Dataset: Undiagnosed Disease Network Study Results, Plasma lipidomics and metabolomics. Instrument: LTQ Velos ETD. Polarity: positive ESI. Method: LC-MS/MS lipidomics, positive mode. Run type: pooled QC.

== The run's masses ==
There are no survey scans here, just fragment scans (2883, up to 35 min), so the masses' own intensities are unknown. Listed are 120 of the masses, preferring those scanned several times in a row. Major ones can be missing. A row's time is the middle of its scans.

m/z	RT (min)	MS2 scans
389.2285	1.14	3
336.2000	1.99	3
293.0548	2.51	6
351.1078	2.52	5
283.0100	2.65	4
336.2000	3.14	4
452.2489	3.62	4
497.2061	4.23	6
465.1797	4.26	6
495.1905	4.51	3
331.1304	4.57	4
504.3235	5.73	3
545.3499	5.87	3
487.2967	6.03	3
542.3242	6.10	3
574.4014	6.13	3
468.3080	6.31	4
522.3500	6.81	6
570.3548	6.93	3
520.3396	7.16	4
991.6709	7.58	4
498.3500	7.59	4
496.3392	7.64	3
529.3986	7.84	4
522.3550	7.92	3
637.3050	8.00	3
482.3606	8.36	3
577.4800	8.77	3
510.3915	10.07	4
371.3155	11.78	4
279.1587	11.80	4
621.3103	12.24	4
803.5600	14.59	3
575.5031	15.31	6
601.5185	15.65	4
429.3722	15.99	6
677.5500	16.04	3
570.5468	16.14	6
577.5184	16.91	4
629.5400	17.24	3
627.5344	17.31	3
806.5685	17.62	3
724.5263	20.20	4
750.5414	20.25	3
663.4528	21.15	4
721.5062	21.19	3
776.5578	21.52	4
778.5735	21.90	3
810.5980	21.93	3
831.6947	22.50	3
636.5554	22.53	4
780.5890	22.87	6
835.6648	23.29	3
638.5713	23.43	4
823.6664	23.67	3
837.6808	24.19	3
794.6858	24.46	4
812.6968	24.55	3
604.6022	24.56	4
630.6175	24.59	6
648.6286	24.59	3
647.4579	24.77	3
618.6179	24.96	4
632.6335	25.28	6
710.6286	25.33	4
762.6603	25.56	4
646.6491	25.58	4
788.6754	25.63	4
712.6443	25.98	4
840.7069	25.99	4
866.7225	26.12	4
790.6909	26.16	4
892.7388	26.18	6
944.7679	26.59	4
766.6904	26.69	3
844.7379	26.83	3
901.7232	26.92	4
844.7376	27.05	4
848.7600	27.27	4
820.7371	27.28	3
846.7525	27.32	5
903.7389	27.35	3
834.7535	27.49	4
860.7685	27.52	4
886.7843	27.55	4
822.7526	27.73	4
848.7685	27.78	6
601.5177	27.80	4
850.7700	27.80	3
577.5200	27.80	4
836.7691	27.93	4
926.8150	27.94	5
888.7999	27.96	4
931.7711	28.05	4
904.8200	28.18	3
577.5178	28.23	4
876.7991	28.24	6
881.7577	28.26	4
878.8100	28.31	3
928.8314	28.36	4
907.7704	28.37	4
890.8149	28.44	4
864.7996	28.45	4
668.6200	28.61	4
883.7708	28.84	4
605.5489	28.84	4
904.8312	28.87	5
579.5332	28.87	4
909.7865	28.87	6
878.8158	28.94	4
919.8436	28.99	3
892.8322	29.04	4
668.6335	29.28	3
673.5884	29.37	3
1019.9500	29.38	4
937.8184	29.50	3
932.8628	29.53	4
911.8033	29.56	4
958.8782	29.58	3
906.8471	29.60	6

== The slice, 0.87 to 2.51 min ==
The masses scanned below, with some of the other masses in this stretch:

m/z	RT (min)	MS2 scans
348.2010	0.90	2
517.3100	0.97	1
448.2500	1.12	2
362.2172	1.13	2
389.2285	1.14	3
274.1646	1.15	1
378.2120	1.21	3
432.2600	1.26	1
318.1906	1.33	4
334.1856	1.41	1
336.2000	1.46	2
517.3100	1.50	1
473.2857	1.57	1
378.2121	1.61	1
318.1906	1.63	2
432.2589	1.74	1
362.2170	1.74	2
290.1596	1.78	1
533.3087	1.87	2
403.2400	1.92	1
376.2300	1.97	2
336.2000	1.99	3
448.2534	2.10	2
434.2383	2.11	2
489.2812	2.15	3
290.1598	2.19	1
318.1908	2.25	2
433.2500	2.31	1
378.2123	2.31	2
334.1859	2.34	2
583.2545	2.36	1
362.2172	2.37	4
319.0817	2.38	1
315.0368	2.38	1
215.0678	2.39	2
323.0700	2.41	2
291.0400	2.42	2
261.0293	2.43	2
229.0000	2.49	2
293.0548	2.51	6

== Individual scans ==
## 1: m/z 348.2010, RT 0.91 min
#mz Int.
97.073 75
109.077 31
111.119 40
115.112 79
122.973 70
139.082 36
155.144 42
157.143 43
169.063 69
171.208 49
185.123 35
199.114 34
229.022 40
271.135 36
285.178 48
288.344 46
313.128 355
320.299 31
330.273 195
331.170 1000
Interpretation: Ion formula probably C16H30NO7+. This scan alone may not settle the call.

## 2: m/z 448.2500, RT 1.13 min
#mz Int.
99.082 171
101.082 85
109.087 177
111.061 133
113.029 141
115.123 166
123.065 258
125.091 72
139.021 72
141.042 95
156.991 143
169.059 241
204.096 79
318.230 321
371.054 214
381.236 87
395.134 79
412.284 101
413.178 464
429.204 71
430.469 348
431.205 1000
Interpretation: Fragments with one fitting formula: 115.123 C6H15N2+, 101.082 C3H9N4+. No confident formula. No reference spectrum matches.

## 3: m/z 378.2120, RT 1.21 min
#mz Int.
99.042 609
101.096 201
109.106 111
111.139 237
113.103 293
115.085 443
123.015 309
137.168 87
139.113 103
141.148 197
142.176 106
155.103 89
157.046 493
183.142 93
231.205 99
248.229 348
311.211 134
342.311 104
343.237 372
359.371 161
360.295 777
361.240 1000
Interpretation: Composition C17H32NO8+; not identified further. This scan alone may not settle the call. Much of the strong signal is not assigned to this ion.

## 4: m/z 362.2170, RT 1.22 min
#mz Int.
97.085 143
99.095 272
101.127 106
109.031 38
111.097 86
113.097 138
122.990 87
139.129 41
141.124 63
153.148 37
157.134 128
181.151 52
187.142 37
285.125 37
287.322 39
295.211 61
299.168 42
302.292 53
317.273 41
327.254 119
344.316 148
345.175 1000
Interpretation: Composition C17H32NO7+; not identified further. This scan alone may not settle the call.

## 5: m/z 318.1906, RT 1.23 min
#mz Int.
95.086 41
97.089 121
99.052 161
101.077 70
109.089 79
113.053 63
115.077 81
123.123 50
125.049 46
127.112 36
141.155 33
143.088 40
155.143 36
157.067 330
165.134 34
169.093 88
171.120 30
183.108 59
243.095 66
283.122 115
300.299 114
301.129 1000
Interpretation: Composition C15H28NO6+; not identified further. This scan alone may not settle the call. Much of the strong signal is not assigned to this ion.

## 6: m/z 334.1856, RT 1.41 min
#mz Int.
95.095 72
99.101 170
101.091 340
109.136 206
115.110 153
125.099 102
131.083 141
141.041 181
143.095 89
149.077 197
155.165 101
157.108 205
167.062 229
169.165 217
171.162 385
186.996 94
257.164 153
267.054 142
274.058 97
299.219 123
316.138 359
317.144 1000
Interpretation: Fragments with one fitting formula: 157.108 C6H13N4O+. No confident formula. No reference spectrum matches.

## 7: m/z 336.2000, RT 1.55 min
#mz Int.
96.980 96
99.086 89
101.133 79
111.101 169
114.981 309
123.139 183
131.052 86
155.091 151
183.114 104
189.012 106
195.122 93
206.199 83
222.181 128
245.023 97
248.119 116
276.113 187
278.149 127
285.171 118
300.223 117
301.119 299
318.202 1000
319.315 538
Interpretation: Neutral losses: HCl to 300.223. No confident formula. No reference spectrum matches.

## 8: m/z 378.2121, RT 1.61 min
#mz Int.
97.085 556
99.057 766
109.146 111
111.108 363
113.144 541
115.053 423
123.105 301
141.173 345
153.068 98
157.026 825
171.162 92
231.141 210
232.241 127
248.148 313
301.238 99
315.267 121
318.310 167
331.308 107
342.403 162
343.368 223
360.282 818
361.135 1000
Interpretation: Ion formula probably C17H32NO8+. This scan alone may not settle the call. Much of the strong signal is not assigned to this ion.

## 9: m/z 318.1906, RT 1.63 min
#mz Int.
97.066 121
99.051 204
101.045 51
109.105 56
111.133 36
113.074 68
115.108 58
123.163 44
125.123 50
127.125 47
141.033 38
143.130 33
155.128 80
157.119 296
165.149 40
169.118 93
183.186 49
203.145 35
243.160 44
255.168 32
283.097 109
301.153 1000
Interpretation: Composition C15H28NO6+; not identified further. This scan alone may not settle the call.

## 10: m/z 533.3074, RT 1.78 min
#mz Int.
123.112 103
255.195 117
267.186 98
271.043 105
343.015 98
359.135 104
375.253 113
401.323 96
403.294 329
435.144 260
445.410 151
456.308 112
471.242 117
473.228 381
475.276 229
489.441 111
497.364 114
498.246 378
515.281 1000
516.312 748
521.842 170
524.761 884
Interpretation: Ion formula probably C28H46NaO8+. This scan alone may not settle the call. Much of the strong signal is not assigned to this ion.

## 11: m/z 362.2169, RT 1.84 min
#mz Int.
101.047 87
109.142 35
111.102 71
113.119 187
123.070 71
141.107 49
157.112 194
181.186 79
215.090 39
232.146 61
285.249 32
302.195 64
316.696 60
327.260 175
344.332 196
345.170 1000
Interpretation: Composition C17H32NO7+; not identified further. This scan alone may not settle the call. Much of the strong signal is not assigned to this ion.

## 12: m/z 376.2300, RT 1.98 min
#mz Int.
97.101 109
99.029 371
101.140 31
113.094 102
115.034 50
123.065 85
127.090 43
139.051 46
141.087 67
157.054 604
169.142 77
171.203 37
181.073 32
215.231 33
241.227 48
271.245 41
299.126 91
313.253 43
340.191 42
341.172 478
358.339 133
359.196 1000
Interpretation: Fragments with one fitting formula: 123.065 C4H11O4+, 97.101 C7H13+. No confident formula. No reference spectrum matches.

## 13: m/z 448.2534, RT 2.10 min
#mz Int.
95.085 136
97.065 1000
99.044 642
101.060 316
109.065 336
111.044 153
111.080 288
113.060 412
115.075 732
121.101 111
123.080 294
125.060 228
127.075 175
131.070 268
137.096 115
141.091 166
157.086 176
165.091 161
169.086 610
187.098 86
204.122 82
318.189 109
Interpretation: Ion formula probably C21H38NO9+. (p = 0.59)

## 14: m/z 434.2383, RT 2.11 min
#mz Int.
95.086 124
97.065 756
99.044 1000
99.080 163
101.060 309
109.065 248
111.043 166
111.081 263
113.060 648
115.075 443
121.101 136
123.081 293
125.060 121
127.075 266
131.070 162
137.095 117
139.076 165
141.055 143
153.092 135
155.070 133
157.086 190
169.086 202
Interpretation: Assigned ions: 99.044 C5H7O2+, 97.065 C6H9O+. Ion formula probably C20H36NO9+. (p = 0.71)

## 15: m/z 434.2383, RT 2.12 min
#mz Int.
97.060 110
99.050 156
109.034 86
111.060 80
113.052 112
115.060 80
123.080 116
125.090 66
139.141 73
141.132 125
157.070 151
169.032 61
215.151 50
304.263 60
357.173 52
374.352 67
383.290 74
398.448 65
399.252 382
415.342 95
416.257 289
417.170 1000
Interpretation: Ion formula probably C20H36NO9+. This scan alone may not settle the call. Much of the strong signal is not assigned to this ion.

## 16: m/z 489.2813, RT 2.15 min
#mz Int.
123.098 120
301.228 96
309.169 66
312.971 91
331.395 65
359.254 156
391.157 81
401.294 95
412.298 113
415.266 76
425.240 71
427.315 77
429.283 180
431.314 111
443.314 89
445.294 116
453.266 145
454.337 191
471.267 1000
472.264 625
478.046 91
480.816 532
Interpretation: Fragments: 445.294 C25H42NaO5+, 309.169 C17H25O5+. Ion formula probably C26H42NaO7+.

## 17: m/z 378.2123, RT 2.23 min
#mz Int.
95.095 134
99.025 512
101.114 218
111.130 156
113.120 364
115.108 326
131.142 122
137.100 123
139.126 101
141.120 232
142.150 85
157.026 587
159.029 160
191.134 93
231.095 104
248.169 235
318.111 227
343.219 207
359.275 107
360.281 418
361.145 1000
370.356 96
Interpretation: Fragments with one fitting formula: 159.029 C6H7O5+. No confident formula. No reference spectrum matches.

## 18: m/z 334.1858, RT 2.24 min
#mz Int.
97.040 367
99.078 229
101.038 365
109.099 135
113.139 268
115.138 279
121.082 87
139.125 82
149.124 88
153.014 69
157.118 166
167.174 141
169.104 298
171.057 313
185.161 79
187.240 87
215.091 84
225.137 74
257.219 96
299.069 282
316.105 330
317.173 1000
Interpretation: Composition C15H28NO7+; not identified further. This scan alone may not settle the call. Much of the strong signal is not assigned to this ion.

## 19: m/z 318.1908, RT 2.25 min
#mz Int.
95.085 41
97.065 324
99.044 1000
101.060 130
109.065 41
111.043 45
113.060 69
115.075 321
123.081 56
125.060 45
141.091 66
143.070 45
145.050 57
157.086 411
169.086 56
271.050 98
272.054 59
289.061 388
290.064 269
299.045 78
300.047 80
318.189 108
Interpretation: Ion C15H28NO6+, likely [M+NH4]+ of C15H24O6; structure open. This scan alone may not settle the call. (p = 0.87)

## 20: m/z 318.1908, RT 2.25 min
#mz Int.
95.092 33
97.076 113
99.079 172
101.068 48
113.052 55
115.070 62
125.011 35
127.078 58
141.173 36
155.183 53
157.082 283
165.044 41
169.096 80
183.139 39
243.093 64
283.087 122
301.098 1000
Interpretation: Composition C15H28NO6+; not identified further. This scan alone may not settle the call. Much of the strong signal is not assigned to this ion.

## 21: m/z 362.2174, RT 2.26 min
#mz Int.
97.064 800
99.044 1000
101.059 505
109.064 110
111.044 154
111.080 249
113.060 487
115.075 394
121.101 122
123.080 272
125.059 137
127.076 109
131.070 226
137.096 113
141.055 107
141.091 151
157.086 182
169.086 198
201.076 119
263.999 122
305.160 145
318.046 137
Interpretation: Fragment formulas: 123.080 C8H11O+, 115.075 C6H11O2+, 113.060 C6H9O2+, 101.059 C5H9O2+, 99.044 C5H7O2+, 97.064 C6H9O+. Ion C17H32NO7+, likely [M+NH4]+ of C17H28O7; structure open. (p = 0.77)

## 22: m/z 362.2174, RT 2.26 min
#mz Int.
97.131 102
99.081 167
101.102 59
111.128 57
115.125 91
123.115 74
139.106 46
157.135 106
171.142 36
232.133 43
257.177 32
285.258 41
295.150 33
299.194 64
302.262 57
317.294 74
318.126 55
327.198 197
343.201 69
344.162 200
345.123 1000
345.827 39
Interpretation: Composition C17H32NO7+; not identified further. This scan alone may not settle the call. Much of the strong signal is not assigned to this ion.

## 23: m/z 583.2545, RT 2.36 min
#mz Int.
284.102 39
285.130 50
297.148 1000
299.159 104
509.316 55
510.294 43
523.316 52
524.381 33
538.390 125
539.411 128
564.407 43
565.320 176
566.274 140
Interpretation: Ion formula probably C33H35N4O6+. This scan alone may not settle the call. (p = 0.84)

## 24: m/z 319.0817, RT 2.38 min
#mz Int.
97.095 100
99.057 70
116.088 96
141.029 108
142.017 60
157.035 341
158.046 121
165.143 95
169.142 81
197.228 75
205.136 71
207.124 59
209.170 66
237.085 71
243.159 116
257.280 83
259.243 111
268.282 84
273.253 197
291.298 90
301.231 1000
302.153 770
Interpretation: Fragments with one fitting formula: 158.046 C7H4N5+, 141.029 C5H5N2O3+. No confident formula. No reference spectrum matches.

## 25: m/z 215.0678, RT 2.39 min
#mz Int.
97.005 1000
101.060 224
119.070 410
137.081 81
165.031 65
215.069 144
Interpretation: Fragment formulas: 119.070 C5H11O3+, 97.005 CH6O3P+. Ion formula probably C6H16O6P+. (p = 0.68) Class: Organic phosphonic acids and derivatives.

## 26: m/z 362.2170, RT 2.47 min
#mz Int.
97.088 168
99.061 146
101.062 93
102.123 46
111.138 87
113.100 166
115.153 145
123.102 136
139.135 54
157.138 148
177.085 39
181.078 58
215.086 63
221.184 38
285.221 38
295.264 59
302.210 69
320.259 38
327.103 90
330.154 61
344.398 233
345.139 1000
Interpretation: Composition C17H32NO7+; not identified further. This scan alone may not settle the call. Much of the strong signal is not assigned to this ion.

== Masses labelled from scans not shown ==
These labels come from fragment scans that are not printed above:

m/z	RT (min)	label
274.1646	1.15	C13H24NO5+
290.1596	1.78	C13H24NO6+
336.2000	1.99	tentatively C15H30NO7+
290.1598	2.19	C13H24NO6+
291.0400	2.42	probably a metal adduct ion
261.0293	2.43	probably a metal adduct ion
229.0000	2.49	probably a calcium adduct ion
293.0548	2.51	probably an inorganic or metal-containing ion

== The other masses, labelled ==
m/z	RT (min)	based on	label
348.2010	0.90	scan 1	tentatively C16H30NO7+
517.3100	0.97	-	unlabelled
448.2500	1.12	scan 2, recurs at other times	unlabelled (perhaps background, or a peak's tail)
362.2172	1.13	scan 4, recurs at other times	probably C17H32NO7+ (perhaps background, or a peak's tail)
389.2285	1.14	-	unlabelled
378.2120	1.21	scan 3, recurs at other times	probably C17H32NO8+ (the spectrum may be mixed) (perhaps background, or a peak's tail)
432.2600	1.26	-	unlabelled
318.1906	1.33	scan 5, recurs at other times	probably C15H28NO6+ (the spectrum may be mixed) (perhaps background, or a peak's tail)
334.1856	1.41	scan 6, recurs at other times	unlabelled (perhaps background, or a peak's tail)
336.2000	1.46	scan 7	unlabelled
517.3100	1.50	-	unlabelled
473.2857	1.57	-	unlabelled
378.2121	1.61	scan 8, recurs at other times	tentatively C17H32NO8+ (the spectrum may be mixed) (perhaps background, or a peak's tail)
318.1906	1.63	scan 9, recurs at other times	probably C15H28NO6+ (perhaps background, or a peak's tail)
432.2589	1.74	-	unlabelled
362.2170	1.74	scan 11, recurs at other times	probably C17H32NO7+ (the spectrum may be mixed) (perhaps background, or a peak's tail)
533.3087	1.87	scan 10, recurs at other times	tentatively C28H46NaO8+ (the spectrum may be mixed) (perhaps background, or a peak's tail)
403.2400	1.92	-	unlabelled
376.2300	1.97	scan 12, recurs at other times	unlabelled (perhaps background, or a peak's tail)
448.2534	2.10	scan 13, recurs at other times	tentatively C21H38NO9+ (perhaps background, or a peak's tail)
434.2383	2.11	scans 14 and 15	tentatively C20H36NO9+
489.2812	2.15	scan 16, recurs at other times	tentatively C26H42NaO7+ (perhaps background, or a peak's tail)
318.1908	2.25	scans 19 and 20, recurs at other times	probably C15H24O6 [M+NH4]+ (perhaps background, or a peak's tail)
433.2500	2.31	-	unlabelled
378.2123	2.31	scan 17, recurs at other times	unlabelled (perhaps background, or a peak's tail)
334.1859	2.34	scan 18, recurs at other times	probably C15H28NO7+ (the spectrum may be mixed) (perhaps background, or a peak's tail)
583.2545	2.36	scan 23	tentatively C33H35N4O6+
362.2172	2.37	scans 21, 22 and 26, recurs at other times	probably C17H28O7 [M+NH4]+ (perhaps background, or a peak's tail)
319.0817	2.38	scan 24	unlabelled
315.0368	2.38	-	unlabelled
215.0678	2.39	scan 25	tentatively C6H16O6P+
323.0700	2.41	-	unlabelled